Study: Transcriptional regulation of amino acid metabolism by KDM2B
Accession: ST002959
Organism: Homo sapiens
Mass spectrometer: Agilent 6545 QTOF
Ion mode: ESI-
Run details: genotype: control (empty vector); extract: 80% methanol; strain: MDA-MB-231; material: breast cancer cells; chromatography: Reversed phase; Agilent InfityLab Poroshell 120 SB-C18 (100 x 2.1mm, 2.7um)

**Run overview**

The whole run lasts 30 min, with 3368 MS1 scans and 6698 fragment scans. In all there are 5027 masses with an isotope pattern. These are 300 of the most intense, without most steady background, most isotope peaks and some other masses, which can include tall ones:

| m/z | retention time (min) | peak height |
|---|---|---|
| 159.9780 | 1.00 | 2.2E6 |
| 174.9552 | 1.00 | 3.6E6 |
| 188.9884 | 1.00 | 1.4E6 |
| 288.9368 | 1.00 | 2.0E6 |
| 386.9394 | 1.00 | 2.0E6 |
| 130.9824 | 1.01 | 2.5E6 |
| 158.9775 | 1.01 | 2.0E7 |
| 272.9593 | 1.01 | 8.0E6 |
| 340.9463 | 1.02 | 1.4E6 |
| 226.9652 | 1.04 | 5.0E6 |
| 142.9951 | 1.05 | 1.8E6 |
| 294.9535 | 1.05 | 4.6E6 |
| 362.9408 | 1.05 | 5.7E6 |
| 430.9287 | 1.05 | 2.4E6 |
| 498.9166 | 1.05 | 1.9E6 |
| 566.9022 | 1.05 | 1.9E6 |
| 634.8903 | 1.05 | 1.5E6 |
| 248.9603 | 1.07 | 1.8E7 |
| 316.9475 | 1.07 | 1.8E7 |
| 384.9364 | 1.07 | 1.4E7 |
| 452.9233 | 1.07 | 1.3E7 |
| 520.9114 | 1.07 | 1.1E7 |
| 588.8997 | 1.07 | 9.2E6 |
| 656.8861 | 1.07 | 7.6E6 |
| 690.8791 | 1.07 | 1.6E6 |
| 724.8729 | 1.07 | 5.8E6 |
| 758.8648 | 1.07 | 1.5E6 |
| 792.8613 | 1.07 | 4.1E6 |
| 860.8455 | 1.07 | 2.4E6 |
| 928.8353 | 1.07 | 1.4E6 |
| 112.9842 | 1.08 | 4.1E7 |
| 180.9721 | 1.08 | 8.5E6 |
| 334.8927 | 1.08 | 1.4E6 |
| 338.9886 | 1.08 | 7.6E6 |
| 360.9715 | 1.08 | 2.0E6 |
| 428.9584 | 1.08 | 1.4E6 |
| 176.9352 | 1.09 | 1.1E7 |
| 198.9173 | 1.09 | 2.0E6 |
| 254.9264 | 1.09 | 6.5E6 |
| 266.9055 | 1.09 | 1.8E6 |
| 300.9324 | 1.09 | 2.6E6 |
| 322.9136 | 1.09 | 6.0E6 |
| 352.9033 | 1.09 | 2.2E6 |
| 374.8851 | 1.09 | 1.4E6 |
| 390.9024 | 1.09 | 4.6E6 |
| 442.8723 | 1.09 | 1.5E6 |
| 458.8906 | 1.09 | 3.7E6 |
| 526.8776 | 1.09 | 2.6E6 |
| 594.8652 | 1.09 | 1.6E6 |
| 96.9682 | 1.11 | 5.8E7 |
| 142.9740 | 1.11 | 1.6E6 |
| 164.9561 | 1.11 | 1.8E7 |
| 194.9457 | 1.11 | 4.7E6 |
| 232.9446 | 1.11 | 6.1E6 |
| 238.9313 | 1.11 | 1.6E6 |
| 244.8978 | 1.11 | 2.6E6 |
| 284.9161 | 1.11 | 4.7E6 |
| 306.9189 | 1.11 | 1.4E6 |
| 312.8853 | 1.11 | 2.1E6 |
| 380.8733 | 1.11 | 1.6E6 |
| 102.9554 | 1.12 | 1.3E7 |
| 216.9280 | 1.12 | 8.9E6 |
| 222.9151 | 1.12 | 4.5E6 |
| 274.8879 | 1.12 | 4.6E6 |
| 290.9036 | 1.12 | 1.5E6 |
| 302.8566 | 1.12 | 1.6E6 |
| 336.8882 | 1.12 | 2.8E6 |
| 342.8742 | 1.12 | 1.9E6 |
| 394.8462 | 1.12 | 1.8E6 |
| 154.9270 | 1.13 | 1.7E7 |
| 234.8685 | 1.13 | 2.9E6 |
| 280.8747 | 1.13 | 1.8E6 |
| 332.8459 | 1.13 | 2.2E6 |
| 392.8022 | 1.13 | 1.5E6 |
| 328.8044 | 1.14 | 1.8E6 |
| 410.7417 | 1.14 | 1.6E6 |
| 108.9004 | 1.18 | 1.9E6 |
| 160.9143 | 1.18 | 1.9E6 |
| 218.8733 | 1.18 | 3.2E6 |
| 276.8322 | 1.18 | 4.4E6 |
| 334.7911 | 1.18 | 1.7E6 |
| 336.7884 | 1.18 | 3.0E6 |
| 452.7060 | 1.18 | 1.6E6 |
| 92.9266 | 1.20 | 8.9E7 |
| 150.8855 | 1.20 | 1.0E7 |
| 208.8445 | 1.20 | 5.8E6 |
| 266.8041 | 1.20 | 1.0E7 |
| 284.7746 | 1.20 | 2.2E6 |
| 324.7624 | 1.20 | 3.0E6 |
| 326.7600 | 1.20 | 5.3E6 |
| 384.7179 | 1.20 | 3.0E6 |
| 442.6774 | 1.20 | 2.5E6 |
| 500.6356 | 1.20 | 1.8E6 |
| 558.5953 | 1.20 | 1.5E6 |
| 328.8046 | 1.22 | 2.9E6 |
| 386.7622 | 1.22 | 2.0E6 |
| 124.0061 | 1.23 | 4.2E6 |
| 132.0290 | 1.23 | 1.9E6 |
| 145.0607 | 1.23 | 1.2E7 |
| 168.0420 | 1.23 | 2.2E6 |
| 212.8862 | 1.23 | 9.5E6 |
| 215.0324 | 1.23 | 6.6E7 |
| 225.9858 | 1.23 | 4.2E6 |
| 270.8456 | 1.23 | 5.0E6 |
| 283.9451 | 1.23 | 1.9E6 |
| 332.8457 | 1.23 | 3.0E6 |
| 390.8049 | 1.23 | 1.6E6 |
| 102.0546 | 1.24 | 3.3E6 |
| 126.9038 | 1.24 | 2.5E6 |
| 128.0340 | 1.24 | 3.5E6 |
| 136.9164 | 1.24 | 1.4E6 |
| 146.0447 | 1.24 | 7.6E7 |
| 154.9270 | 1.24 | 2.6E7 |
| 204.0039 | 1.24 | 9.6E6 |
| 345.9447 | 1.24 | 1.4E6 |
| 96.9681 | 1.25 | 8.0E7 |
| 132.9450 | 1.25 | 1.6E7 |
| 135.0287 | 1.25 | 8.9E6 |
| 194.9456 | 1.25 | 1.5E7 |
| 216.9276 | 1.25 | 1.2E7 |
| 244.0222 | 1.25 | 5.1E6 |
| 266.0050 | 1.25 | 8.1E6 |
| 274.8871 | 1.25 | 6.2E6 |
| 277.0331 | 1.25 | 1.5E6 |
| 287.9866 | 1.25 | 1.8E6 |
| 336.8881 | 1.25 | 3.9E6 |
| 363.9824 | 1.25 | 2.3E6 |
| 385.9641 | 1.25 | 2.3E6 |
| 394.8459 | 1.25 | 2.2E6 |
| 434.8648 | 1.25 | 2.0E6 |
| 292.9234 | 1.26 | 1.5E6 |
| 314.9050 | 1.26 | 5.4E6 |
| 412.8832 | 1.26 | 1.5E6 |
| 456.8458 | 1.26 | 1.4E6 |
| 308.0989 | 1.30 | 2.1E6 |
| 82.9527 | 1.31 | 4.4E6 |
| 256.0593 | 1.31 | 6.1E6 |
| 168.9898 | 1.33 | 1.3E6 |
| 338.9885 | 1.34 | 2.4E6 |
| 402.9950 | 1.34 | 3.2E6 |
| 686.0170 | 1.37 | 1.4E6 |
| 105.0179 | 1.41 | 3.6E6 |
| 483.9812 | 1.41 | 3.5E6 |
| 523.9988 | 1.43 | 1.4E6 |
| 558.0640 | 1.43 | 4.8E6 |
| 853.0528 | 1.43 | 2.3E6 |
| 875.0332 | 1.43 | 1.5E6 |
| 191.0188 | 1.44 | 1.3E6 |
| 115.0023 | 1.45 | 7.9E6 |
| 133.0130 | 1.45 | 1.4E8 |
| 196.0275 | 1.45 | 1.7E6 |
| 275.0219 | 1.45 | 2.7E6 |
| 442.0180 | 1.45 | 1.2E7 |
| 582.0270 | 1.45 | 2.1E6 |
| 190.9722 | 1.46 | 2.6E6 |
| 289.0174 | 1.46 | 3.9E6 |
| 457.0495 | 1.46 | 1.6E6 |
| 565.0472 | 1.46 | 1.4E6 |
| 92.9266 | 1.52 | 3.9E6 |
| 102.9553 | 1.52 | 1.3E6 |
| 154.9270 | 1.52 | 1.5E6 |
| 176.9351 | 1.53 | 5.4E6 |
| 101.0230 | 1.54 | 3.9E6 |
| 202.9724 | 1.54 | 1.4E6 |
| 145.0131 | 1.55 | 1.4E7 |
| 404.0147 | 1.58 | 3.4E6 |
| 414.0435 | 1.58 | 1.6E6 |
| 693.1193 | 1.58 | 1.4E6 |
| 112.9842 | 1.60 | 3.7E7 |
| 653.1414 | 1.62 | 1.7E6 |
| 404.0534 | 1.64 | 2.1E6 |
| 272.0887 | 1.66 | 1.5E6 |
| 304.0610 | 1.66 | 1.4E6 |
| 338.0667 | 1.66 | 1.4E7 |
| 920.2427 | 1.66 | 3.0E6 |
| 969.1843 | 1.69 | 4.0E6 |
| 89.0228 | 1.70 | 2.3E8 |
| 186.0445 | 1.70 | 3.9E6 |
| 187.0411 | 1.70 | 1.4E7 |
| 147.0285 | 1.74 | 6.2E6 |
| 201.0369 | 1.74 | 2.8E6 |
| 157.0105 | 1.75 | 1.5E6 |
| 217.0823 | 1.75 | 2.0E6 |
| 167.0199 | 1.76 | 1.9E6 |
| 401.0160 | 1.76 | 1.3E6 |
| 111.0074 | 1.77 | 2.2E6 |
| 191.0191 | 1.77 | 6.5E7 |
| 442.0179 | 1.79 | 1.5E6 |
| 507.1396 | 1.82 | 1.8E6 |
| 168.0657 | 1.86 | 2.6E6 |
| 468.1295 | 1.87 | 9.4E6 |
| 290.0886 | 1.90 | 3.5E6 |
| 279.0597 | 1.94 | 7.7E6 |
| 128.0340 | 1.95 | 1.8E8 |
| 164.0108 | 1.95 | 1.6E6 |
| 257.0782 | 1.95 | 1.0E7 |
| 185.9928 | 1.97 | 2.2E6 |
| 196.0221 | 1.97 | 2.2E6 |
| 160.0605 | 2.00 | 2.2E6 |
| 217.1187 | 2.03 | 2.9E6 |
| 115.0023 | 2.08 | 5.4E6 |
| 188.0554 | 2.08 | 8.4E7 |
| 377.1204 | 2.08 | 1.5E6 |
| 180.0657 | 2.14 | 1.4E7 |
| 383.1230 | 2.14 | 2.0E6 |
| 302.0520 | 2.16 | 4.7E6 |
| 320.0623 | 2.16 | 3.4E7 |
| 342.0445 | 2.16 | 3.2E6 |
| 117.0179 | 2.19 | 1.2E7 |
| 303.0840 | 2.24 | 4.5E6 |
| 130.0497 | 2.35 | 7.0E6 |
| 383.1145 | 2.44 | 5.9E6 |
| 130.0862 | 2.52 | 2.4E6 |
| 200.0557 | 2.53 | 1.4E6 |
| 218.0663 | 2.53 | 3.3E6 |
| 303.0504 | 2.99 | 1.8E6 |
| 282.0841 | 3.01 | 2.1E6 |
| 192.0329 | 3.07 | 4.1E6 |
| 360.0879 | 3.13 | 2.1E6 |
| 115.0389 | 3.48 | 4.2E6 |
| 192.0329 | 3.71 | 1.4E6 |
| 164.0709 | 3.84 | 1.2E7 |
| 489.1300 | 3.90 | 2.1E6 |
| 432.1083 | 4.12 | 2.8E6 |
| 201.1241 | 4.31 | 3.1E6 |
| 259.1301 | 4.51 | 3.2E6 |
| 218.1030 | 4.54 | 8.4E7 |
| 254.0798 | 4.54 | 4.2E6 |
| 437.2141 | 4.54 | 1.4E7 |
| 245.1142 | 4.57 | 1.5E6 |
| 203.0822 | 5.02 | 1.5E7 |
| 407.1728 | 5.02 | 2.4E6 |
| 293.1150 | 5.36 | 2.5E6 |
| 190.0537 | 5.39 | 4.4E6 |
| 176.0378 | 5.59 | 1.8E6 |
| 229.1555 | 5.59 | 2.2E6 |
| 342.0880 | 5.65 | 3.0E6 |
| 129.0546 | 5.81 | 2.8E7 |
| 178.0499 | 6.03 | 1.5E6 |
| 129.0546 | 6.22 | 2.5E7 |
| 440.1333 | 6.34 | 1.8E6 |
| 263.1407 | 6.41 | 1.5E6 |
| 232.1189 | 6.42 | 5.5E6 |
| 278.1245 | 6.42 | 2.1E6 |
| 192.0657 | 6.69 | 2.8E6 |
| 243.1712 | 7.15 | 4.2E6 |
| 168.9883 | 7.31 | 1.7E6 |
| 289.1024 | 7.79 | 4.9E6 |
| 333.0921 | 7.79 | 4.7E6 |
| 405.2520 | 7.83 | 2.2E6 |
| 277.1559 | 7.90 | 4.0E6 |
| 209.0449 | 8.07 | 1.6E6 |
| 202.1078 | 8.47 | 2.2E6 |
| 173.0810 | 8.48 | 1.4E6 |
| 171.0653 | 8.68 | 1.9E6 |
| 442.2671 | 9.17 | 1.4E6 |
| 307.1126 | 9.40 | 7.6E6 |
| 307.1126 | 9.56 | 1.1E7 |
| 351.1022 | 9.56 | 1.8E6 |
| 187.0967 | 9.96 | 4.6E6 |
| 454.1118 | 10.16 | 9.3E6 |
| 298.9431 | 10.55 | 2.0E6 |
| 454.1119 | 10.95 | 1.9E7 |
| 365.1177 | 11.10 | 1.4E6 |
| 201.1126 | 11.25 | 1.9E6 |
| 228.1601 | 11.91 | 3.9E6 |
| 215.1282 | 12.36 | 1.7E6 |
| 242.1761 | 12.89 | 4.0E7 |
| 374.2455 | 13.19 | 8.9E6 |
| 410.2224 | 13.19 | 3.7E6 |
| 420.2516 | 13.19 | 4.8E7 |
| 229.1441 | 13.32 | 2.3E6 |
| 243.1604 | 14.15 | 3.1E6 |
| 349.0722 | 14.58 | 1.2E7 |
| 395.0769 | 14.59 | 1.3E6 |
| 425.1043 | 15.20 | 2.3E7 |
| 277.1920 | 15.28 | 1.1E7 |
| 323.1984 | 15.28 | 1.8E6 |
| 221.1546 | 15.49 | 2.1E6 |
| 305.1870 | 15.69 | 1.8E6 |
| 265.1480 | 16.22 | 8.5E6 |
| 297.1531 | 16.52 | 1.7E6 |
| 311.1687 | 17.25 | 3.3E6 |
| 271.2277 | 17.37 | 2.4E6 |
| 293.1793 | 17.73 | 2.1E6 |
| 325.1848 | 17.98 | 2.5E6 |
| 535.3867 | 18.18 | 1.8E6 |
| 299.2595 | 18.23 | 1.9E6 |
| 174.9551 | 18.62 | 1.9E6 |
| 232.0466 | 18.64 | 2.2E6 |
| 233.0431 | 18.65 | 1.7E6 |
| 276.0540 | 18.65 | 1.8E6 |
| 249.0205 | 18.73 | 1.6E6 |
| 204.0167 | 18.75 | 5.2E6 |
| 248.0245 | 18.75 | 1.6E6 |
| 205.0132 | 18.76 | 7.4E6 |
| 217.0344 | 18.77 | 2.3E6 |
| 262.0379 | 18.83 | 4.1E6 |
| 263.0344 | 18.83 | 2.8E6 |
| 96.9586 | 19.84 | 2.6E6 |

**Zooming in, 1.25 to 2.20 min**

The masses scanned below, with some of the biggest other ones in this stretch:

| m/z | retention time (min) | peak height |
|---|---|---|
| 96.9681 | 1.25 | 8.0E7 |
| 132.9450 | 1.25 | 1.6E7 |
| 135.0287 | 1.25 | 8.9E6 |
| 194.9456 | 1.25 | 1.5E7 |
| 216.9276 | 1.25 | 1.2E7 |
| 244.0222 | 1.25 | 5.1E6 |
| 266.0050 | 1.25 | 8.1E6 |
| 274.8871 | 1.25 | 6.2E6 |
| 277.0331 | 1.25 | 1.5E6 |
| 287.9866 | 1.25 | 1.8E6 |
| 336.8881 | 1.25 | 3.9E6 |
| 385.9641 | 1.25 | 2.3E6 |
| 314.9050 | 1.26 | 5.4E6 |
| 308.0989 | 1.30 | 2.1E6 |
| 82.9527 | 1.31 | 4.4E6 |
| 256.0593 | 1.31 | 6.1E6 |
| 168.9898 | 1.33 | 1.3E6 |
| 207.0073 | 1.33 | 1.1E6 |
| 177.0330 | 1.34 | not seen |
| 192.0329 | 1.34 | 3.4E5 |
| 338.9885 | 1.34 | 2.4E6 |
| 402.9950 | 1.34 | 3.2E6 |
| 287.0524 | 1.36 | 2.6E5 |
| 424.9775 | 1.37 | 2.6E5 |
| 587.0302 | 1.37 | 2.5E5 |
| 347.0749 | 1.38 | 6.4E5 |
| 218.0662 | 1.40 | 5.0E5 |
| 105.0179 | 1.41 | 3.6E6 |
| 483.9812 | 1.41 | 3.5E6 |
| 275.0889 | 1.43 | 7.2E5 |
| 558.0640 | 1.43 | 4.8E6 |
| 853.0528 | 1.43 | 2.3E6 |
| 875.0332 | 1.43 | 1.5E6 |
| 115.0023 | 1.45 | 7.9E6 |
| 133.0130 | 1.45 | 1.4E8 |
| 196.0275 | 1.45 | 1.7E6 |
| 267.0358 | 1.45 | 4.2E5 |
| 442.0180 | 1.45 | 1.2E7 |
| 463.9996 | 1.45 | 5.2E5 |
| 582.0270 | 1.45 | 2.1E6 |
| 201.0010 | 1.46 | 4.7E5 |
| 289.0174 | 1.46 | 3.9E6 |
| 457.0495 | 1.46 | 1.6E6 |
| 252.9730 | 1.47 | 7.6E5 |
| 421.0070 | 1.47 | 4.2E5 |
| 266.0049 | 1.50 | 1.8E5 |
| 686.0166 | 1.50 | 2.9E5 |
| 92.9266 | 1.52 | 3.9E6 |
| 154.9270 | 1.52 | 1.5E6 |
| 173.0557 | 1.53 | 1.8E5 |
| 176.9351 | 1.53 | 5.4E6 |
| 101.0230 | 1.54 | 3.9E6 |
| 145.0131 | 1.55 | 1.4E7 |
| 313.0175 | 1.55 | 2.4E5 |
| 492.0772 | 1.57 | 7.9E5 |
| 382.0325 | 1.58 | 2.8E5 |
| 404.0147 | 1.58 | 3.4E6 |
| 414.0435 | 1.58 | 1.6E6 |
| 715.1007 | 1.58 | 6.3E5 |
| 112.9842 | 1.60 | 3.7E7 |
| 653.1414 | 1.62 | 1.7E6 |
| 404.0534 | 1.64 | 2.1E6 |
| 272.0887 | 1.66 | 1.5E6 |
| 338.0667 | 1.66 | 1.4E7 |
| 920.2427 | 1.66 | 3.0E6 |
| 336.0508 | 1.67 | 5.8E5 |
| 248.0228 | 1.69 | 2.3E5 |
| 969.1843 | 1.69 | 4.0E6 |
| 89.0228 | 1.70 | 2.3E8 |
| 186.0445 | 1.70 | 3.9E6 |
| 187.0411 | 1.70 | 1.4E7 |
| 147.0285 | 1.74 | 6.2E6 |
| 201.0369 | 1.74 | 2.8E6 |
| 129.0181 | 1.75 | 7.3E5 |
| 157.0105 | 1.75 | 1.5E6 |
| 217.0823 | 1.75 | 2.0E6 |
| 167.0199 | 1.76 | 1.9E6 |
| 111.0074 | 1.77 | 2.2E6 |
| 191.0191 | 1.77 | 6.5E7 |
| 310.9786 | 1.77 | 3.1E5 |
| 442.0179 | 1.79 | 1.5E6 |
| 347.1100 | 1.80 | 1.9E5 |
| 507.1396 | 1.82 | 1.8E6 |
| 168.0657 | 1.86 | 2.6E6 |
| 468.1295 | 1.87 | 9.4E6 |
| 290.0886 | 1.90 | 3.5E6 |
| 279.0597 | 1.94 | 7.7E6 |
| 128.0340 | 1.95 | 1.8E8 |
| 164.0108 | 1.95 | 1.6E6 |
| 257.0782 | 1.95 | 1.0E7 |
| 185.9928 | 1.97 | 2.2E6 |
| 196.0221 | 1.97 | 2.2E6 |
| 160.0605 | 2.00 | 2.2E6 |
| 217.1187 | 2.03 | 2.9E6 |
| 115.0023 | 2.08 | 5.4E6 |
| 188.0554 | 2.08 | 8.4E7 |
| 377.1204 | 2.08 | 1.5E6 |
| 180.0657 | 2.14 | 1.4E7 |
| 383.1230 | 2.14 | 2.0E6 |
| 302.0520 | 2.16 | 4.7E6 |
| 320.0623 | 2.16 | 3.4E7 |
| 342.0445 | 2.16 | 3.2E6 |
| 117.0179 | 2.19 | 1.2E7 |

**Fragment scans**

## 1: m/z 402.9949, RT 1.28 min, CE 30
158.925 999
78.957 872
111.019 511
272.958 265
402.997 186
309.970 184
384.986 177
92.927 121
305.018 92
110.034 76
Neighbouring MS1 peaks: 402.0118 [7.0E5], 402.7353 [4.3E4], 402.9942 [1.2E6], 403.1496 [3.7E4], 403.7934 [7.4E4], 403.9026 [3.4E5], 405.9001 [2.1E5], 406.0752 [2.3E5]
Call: The ion is C9H13N2O12P2-. Confidence 1.00.
Annotated peaks: 78.957 O3P-; 111.019 C4H3N2O2-; 272.958 C8H5NO6P2-•; 309.970 C4H10NO11P2- loss of C5H3NO

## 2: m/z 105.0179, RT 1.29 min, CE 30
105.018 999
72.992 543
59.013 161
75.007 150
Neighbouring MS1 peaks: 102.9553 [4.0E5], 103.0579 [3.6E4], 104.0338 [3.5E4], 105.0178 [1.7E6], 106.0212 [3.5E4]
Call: Best ion formula, uncertain: C3H5O4-. Confidence 0.85.
Annotated peaks: 59.013 C2H3O2- loss of CH2O2; 72.992 C2HO3- loss of CH4O; 75.007 C2H3O3- loss of CH2O; 105.018 precursor

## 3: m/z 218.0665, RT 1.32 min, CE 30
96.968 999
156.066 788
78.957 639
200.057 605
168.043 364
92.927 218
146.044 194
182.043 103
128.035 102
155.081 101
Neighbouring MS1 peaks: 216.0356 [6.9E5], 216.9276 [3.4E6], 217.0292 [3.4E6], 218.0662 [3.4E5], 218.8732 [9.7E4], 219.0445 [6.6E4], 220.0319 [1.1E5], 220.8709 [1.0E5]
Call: Neutral losses: 2 H2O to 182.043.

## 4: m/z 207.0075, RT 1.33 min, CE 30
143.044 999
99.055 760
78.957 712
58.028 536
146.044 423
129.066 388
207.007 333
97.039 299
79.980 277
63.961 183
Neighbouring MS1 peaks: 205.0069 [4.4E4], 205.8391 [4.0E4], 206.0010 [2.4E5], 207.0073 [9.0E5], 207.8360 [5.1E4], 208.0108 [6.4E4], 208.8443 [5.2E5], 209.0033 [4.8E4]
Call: Likely formula C5H8N2O5S ([M-H]-, ion C5H7N2O5S-). Confidence 0.78.
Annotated peaks: 97.039 C4H5N2O-; 99.055 C4H7N2O-; 143.044 C5H7N2O3- loss of O2S; 207.007 precursor

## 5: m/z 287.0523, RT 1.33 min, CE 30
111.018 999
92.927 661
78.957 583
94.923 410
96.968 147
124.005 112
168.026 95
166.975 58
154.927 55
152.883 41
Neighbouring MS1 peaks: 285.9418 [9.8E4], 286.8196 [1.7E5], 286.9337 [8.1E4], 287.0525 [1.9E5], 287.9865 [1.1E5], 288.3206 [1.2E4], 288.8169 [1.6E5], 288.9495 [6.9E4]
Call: Likely inorganic or metal-containing ion. Confidence 0.80. The spectrum may be mixed.

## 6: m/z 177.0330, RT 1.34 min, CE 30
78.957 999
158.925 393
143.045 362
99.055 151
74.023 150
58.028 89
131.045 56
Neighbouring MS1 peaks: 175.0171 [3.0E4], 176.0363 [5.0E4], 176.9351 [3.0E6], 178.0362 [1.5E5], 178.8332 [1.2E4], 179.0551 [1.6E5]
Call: The ion is C5H9N2O3S-. Some main peaks are unassigned, so the spectrum may be mixed.

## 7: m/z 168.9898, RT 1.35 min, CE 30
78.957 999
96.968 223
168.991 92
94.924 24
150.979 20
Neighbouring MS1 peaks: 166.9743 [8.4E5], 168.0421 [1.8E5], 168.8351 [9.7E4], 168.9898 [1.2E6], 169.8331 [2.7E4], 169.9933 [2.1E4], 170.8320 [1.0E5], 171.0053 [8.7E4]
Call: Likely Glyceraldehyde 3-phosphate, O=CC(O)COP(=O)(O)O (C3H7O6P, [M-H]-). Confidence 0.74.
Annotated peaks: 78.957 O3P- metaphosphate; 96.968 H2O4P- dihydrogen phosphate; 168.991 precursor
Possible structures for C3H7O6P [M-H]- (probability): 0.74 Glyceraldehyde 3-phosphate, O=CC(O)COP(=O)(O)O; 0.26 something else

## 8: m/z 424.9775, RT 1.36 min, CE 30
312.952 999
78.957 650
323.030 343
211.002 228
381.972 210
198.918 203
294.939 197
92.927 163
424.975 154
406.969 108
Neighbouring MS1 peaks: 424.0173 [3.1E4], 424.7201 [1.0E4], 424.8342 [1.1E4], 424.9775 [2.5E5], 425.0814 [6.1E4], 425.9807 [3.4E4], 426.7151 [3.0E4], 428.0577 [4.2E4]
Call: Likely inorganic or metal-containing ion. This scan alone may not settle the call. Confidence 0.78.

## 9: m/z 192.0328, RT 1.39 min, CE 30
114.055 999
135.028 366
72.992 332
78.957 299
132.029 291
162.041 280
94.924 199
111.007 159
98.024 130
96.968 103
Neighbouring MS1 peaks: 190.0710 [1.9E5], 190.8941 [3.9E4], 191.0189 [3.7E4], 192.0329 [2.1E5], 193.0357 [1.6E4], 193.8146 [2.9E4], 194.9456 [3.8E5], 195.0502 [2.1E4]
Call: Unknown.

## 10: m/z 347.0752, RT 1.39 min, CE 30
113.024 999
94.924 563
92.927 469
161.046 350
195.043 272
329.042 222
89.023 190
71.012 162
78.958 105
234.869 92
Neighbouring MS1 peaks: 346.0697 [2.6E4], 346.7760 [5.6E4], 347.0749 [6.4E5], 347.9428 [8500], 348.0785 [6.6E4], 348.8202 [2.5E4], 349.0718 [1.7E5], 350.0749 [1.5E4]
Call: Unassigned.

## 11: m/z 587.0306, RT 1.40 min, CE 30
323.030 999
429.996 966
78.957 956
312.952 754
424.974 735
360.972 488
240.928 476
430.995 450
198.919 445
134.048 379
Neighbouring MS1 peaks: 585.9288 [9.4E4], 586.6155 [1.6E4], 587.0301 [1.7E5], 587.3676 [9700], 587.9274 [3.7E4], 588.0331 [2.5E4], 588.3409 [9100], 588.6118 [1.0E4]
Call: Likely Uridine diphosphate glucose, O=c1nc(O)ccn1C1OC(COP(=O)(O)OP(=O)(O)OC2OC(CO)C(O)C(O)C2O)C(O)C1O or a close isomer (C15H24N2O17P2, [M+Na-2H]-). Another ion of the same compound would help confirm this. Confidence 0.81.
Annotated peaks: 134.048 C7H6N2O-•; 198.919 C2HO7P2-; 240.928 C4H3O8P2-; 424.974 C9H12N2NaO12P2-

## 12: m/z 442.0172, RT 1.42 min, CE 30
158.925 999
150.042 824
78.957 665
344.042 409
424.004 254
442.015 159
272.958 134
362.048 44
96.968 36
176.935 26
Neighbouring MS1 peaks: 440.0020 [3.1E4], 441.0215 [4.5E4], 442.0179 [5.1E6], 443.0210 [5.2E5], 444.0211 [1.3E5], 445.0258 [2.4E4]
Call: [M-H]- of Guanosine diphosphate (C10H15N5O11P2); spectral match. [nH]1c(N)nc(=O)c2ncn(C3OC(COP(=O)(O)OP(=O)(O)O)C(O)C3O)c12.
Annotated peaks: 78.957 O3P- metaphosphate; 96.968 H2O4P- dihydrogen phosphate; 272.958 C8H5NO6P2-•; 362.048 C10H13N5O8P- loss of HPO3; 442.015 precursor

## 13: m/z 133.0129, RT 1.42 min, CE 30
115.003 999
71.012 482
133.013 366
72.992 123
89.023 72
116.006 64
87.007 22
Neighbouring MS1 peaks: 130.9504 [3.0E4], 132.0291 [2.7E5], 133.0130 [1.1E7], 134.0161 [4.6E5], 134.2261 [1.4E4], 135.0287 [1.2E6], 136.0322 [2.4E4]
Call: Neutral losses: C2H4O2 to 72.992.

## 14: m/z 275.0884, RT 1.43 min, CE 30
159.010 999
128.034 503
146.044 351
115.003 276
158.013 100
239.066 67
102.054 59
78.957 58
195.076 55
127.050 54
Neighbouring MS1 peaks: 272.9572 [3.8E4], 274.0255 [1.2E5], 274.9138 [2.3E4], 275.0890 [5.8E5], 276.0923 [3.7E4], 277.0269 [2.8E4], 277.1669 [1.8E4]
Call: The ion is C10H15N2O7-. Confidence 1.00.
Annotated peaks: 102.054 C4H8NO2-; 115.003 C4H3O4-; 127.050 C5H7N2O2-; 128.034 C5H6NO3-; 146.044 C5H8NO4-; 195.076 C9H11N2O3- loss of CH4O4; 239.066 C10H11N2O5- loss of 2 H2O

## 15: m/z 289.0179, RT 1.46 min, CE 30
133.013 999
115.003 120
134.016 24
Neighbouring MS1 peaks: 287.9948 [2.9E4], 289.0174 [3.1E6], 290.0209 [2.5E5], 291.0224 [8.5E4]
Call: The ion is C8H10NaO10-. Another ion of the same compound would help confirm this. Confidence 0.91.
Annotated peaks: 115.003 C4H3O4-; 133.013 C4H5O5-

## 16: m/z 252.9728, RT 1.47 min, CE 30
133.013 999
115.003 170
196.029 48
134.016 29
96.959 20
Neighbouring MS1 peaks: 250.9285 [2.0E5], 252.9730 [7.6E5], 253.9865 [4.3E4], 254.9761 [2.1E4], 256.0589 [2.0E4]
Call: Likely formula C4H9O9P ([M+Na-2H]-, ion C4H7NaO9P-). Another ion of the same compound would help confirm this. Confidence 0.79.
Annotated peaks: 115.003 C4H3O4-; 133.013 C4H5O5-

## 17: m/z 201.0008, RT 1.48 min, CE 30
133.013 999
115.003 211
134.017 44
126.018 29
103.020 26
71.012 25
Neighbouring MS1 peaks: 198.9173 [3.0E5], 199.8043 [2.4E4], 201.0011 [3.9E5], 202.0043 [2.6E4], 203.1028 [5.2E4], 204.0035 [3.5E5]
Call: Best ion formula, uncertain: C5H6NaO7-. Another ion of the same compound would help confirm this. Confidence 0.69.
Annotated peaks: 115.003 C4H3O4- loss of CH3NaO3; 133.013 C4H5O5- loss of CHNaO2

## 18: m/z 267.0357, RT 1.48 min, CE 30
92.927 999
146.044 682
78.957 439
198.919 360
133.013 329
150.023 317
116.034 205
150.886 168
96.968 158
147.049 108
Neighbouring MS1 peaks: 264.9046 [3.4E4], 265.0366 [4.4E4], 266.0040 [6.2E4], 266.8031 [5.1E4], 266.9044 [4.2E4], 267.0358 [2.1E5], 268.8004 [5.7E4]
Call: The ion is C8H11O10-. Some main peaks are unassigned, so the spectrum may be mixed.

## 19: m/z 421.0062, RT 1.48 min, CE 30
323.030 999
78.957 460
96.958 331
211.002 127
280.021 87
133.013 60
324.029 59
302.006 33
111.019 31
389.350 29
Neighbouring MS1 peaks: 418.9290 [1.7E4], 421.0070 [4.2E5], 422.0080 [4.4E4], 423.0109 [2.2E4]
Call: Best ion formula, uncertain: C9H15N2O13P2-. Another ion of the same compound would help confirm this.

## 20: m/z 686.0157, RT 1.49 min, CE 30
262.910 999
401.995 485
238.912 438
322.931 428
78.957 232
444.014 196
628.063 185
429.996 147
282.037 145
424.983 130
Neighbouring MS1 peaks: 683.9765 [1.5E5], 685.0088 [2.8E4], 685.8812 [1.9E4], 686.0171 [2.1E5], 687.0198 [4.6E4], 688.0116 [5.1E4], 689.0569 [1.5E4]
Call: Likely inorganic or metal-containing ion. Confidence 0.80.

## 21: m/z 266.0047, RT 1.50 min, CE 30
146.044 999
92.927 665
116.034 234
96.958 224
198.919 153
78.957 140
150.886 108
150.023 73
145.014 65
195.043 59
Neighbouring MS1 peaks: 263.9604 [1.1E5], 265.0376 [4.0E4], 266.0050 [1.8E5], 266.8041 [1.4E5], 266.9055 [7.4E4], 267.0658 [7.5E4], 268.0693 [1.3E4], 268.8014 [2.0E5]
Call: Not annotated.

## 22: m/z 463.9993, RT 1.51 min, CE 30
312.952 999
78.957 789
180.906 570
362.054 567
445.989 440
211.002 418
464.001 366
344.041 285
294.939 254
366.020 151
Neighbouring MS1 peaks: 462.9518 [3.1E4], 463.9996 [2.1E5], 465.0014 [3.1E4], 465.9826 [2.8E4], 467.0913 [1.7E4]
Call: Elutes with scan 12, and the two masses fit one molecule, C10H15N5O11P2, as [M-H]- there and [M+Na-2H]- here. The ion is then C10H13N5NaO11P2-.

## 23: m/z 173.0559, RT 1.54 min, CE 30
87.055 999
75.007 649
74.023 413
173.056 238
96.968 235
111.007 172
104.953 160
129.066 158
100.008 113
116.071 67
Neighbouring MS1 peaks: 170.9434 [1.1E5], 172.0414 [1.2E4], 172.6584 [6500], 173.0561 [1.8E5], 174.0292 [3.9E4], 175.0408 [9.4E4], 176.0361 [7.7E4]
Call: Neutral losses: CO2 to 129.066, C3H2O3 to 87.055.

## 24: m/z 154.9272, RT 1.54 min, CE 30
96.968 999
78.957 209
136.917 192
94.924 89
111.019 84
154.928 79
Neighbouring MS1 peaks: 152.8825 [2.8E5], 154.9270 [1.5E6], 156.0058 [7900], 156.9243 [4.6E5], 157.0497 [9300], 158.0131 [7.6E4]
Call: Likely inorganic or metal-containing ion. Confidence 0.80.

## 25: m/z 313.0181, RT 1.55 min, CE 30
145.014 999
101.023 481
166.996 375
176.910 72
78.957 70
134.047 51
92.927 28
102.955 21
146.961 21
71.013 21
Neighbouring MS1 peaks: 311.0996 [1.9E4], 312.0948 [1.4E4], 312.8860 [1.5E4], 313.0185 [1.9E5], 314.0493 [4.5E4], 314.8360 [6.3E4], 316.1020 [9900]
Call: Not annotated.

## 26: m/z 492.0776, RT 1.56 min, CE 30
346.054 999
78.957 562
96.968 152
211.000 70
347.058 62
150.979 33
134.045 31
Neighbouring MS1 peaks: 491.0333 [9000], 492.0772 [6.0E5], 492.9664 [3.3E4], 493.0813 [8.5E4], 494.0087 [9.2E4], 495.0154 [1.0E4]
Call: Likely formula C15H20N5O12P ([M-H]-, ion C15H19N5O12P-). Confidence 0.96.
Annotated peaks: 78.957 O3P-; 96.968 H2O4P-; 211.000 C5H8O7P-; 346.054 C12H15N2O8P-•
Possible structures (probability): 0.16 Nc1ncnc2c1ncn2C1OC(COP(=O)(O)OC(=O)C(O)C(O)C(O)C=O)C(O)C1O as [M-H]- (in silico); 0.05 Nc1ncnc2c1ncn2C1OC(COP(=O)(O)OC2OC(C(=O)O)C(O)C2O)C(O)C1O as [M-H]- (in silico); 0.04 Adenylosuccinate, Nc1ncnc2c1ncn2C1OC(COP(=O)(O)OC(=O)CCC(=O)O)C(O)C1O as [M+HCOO]-; 0.75 something else

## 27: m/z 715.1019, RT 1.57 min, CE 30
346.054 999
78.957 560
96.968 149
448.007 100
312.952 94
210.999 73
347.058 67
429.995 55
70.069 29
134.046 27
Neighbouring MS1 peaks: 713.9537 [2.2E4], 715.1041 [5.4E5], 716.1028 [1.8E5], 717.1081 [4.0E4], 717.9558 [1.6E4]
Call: The ion is C20H26N10NaO14P2-. Another ion of the same compound would help confirm this. Confidence 0.96.
Annotated peaks: 78.957 O3P-; 96.968 H2O4P-

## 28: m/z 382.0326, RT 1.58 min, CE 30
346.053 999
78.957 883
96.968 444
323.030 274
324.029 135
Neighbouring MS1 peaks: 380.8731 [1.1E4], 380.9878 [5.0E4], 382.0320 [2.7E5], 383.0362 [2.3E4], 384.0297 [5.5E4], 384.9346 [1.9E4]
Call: Tentatively adenosine 5'-monophosphate, Nc1ncnc2c1ncn2C1OC(COP(=O)(O)O)C(O)C1O (C10H14N5O7P, [M+Cl]-). Confidence 0.63.
Annotated peaks: 78.957 O3P-; 323.030 C9H13ClN4O5P- loss of CHNO2; 346.053 C10H13N5O7P- loss of HCl
Possible structures for C10H14N5O7P [M+Cl]- (probability): 0.63 adenosine 5'-monophosphate, Nc1ncnc2c1ncn2C1OC(COP(=O)(O)O)C(O)C1O; 0.05 2'-Deoxyguanosine 5'-monophosphate, Nc1nc(O)c2ncn(C3CC(O)C(COP(=O)(O)O)O3)c2n1; 0.04 Formycin-5'-monophosphate, Nc1ncnc2c(C3OC(COP(=O)(O)O)C(O)C3O)[nH]nc12; 0.28 something else

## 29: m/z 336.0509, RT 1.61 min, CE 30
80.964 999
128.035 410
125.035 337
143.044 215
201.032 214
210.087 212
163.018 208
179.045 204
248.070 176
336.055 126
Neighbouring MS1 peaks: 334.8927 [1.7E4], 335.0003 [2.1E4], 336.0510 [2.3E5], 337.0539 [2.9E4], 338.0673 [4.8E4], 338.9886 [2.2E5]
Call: Likely formula C10H15N3O8S ([M-H]-, ion C10H14N3O8S-). Confidence 0.94.
Annotated peaks: 80.964 HO3S-; 125.035 C5H5N2O2-; 128.035 C5H6NO3-; 143.044 C5H7N2O3-; 163.018 C4H7N2O3S-; 179.045 C8H7N2O3-; 201.032 C7H9N2O3S-; 210.087 C9H12N3O3-
Possible structures for C10H15N3O8S [M-H]- (probability): 0.09 O=C(O)CNC(=O)C(CS(=O)(=O)O)NC(=O)C1CCC(=O)N1 (in silico); 0.06 NC(CCC(=O)NC(CS(=O)(=O)O)C(=O)NC=C=O)C(=O)O (in silico); 0.85 something else

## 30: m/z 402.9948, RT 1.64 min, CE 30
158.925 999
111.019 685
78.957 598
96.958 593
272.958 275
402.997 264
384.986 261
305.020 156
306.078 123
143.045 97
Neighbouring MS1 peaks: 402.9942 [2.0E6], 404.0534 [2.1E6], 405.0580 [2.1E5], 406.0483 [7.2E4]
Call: Tentatively Uridine 5'-diphosphate, O=c1ccn(C2OC(COP(=O)(O)OP(=O)(O)O)C(O)C2O)c(=O)[nH]1 (C9H14N2O12P2, [M-H]-).

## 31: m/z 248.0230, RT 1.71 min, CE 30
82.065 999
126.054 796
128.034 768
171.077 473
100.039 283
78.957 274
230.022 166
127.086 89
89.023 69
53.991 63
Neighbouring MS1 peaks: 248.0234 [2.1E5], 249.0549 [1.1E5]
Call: Ranked ion formulas (unconfirmed): C8H10NO6S- 0.73. If C8H10NO6S-: peaks explained: 128.034 C5H6NO3-, 126.054 C6H8NO2-, 100.039 C4H6NO2-, 89.023 C3H5O3-, 82.065 C5H8N-.

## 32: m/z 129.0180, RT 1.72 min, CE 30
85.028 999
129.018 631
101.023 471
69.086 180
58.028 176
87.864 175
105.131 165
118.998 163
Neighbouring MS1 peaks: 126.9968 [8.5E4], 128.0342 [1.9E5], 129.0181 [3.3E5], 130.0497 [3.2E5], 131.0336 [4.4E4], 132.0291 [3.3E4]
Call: Neutral losses: CO to 101.023, CO2 to 85.028.

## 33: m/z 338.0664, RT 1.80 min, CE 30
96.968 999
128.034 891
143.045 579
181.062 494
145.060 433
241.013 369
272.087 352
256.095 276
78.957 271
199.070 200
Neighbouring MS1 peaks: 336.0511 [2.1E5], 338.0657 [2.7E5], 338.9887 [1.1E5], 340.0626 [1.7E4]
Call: The ion is C10H16N3O8S-. Confidence 0.96.
Annotated peaks: 128.034 C5H6NO3-; 143.045 C5H7N2O3-; 145.060 C5H9N2O3-; 199.070 C8H11N2O4-; 272.087 C10H14N3O6- loss of H2O2S

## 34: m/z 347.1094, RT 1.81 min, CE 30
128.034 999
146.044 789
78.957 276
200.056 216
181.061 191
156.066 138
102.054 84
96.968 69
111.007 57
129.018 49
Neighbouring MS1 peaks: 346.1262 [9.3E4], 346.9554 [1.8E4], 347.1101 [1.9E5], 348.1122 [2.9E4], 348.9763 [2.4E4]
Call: The ion is C13H19N2O9-. Confidence 0.98.
Annotated peaks: 102.054 C4H8NO2-; 111.007 C5H3O3-; 128.034 C5H6NO3-; 129.018 C5H5O4-; 146.044 C5H8NO4-; 156.066 C7H10NO3-; 181.061 C8H9N2O3-

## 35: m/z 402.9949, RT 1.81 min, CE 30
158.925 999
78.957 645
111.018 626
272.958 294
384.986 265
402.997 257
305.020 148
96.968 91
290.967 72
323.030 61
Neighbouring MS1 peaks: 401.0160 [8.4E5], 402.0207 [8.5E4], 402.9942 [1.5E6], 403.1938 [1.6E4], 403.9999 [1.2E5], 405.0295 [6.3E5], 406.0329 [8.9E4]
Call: The ion is C9H13N2O12P2-. Some main peaks are unassigned, so the spectrum may be mixed.

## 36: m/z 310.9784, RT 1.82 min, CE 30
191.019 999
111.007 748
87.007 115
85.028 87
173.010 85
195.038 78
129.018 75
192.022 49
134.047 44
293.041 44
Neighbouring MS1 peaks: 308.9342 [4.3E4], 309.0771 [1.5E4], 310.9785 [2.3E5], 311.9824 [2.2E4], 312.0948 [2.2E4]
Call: Ranked ion formulas (unconfirmed): C10H8BrN4O3- 0.42.

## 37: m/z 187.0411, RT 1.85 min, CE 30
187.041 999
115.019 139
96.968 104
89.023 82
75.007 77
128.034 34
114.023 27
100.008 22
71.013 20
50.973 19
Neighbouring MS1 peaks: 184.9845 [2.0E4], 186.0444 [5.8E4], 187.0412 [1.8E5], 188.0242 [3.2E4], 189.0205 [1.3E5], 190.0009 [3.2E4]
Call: Unassigned.

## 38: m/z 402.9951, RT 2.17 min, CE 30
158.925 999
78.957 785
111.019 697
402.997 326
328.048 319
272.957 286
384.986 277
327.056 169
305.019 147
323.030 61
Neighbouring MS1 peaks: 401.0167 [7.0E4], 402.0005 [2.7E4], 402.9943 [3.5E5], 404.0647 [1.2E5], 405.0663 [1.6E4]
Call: Likely Uridine 5'-diphosphate, O=c1ccn(C2OC(COP(=O)(O)OP(=O)(O)O)C(O)C2O)c(=O)[nH]1 (C9H14N2O12P2, [M-H]-).

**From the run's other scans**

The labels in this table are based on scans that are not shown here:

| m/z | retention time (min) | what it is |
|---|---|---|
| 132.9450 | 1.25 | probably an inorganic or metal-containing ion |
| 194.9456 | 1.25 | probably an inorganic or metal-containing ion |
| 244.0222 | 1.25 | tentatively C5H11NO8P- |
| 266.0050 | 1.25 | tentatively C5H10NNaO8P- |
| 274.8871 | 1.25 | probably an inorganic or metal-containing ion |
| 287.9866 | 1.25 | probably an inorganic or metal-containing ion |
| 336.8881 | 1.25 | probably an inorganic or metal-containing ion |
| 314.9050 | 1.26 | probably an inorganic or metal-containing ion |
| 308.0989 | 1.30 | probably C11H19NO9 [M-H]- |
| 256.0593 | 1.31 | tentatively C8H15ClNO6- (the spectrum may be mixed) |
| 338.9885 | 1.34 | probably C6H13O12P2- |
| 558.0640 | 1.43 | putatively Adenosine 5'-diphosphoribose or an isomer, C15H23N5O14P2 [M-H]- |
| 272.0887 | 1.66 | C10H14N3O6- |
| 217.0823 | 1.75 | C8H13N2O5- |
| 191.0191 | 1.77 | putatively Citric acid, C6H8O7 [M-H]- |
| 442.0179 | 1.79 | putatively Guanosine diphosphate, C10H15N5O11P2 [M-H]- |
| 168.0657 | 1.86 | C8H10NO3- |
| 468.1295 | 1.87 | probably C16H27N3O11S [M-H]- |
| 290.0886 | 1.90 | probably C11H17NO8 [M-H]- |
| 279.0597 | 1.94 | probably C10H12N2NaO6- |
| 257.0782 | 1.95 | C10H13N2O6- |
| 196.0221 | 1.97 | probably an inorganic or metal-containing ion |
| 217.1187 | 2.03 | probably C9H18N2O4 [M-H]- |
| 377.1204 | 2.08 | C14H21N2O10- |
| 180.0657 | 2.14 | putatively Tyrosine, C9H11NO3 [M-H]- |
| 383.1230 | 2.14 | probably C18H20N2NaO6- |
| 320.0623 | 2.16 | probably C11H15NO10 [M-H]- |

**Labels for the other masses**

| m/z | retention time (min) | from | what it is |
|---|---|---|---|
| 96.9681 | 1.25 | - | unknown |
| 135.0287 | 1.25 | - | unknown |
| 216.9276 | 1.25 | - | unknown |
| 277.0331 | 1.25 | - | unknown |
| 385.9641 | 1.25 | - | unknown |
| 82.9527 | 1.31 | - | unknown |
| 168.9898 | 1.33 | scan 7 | likely Glyceraldehyde 3-phosphate, C3H7O6P [M-H]- |
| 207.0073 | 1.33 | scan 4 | probably C5H8N2O5S [M-H]- |
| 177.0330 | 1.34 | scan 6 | probably C5H9N2O3S- (the spectrum may be mixed) (not in the survey scan, so doubtful) |
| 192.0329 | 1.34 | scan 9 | unknown |
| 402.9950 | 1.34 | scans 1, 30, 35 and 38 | likely Uridine 5'-diphosphate, C9H14N2O12P2 [M-H]- |
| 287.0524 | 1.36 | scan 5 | probably an inorganic or metal-containing ion |
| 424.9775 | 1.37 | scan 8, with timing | probably [M+Na-2H]- of the molecule that gives 402.9950 (likely Uridine 5'-diphosphate) |
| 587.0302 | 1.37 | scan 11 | likely Uridine diphosphate glucose or an isomer, C15H24N2O17P2 [M+Na-2H]- |
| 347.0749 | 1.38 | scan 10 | unknown |
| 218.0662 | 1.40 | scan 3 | unknown |
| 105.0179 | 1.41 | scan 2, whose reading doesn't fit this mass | unknown |
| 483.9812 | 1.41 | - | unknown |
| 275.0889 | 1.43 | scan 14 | C10H15N2O7- |
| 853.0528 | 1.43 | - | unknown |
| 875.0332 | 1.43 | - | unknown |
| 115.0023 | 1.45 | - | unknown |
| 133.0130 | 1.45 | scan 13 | unknown |
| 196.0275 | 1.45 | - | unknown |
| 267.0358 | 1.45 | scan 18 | probably C8H11O10- (the spectrum may be mixed) |
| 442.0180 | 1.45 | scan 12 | putatively Guanosine diphosphate, C10H15N5O11P2 [M-H]- |
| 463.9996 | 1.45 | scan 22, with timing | probably [M+Na-2H]- of the molecule that gives 442.0180 (putatively Guanosine diphosphate) |
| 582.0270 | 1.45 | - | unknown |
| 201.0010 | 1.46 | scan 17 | tentatively C5H6NaO7- |
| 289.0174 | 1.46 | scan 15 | probably C8H10NaO10- |
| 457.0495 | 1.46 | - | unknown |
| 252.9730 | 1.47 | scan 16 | probably C4H9O9P [M+Na-2H]- |
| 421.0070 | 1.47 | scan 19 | tentatively C9H15N2O13P2- |
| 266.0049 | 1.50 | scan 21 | unknown |
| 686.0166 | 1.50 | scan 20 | probably an inorganic or metal-containing ion |
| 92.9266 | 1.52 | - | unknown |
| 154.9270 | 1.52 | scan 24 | probably an inorganic or metal-containing ion |
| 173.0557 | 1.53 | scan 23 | unknown |
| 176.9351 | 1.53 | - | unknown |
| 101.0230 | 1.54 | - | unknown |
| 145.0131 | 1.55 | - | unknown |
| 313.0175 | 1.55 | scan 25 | unknown |
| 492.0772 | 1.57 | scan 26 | probably C15H20N5O12P [M-H]- |
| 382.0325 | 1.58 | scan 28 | tentatively adenosine 5'-monophosphate, C10H14N5O7P [M+Cl]- |
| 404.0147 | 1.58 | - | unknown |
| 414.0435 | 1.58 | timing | probably [M-H+HCOONa]- of the molecule that gives 382.0325 (tentatively adenosine 5'-monophosphate) |
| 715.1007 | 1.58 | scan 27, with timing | probably [2M+Na-2H]- of the molecule that gives 382.0325 (tentatively adenosine 5'-monophosphate) |
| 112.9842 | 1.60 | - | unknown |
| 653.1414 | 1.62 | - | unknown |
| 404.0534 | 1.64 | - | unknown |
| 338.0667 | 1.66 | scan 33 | C10H16N3O8S- |
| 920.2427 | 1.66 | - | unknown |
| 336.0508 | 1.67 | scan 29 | probably C10H15N3O8S [M-H]- |
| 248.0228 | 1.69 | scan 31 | unknown |
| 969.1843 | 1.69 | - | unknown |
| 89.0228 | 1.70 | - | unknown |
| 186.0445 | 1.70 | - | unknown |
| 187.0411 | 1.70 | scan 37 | unknown |
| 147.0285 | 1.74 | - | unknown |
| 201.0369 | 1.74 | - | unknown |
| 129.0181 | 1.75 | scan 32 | unknown |
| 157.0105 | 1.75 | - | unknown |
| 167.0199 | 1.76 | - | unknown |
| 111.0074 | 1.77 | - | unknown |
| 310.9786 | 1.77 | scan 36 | unknown |
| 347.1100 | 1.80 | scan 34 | C13H19N2O9- |
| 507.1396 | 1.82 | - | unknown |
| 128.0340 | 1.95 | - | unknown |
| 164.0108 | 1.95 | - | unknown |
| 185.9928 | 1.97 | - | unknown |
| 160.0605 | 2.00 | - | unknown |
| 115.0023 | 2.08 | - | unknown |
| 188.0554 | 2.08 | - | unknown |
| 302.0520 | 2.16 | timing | probably [M-H-H2O]- of the molecule that gives 320.0623 (C11H15NO10) |
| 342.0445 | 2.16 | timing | probably [M+Na-2H]- of the molecule that gives 320.0623 (C11H15NO10) |
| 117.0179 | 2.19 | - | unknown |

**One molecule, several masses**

- At 1.34 min, 2 masses probably come from one molecule, likely Uridine 5'-diphosphate (C9H14N2O12P2): 402.9950 [M-H]- and 424.9775 [M+Na-2H]-.
- At 1.45 min, 2 masses probably come from one molecule, putatively Guanosine diphosphate (C10H15N5O11P2): 442.0180 [M-H]- and 463.9996 [M+Na-2H]-.
- At 1.58 min, 3 masses probably come from one molecule, tentatively adenosine 5'-monophosphate (C10H14N5O7P): 382.0325 [M+Cl]-, 414.0435 [M-H+HCOONa]- and 715.1007 [2M+Na-2H]-.
- At 2.16 min, 3 masses probably come from one molecule, C11H15NO10: 320.0623 [M-H]-, 342.0445 [M+Na-2H]- and 302.0520 [M-H-H2O]-.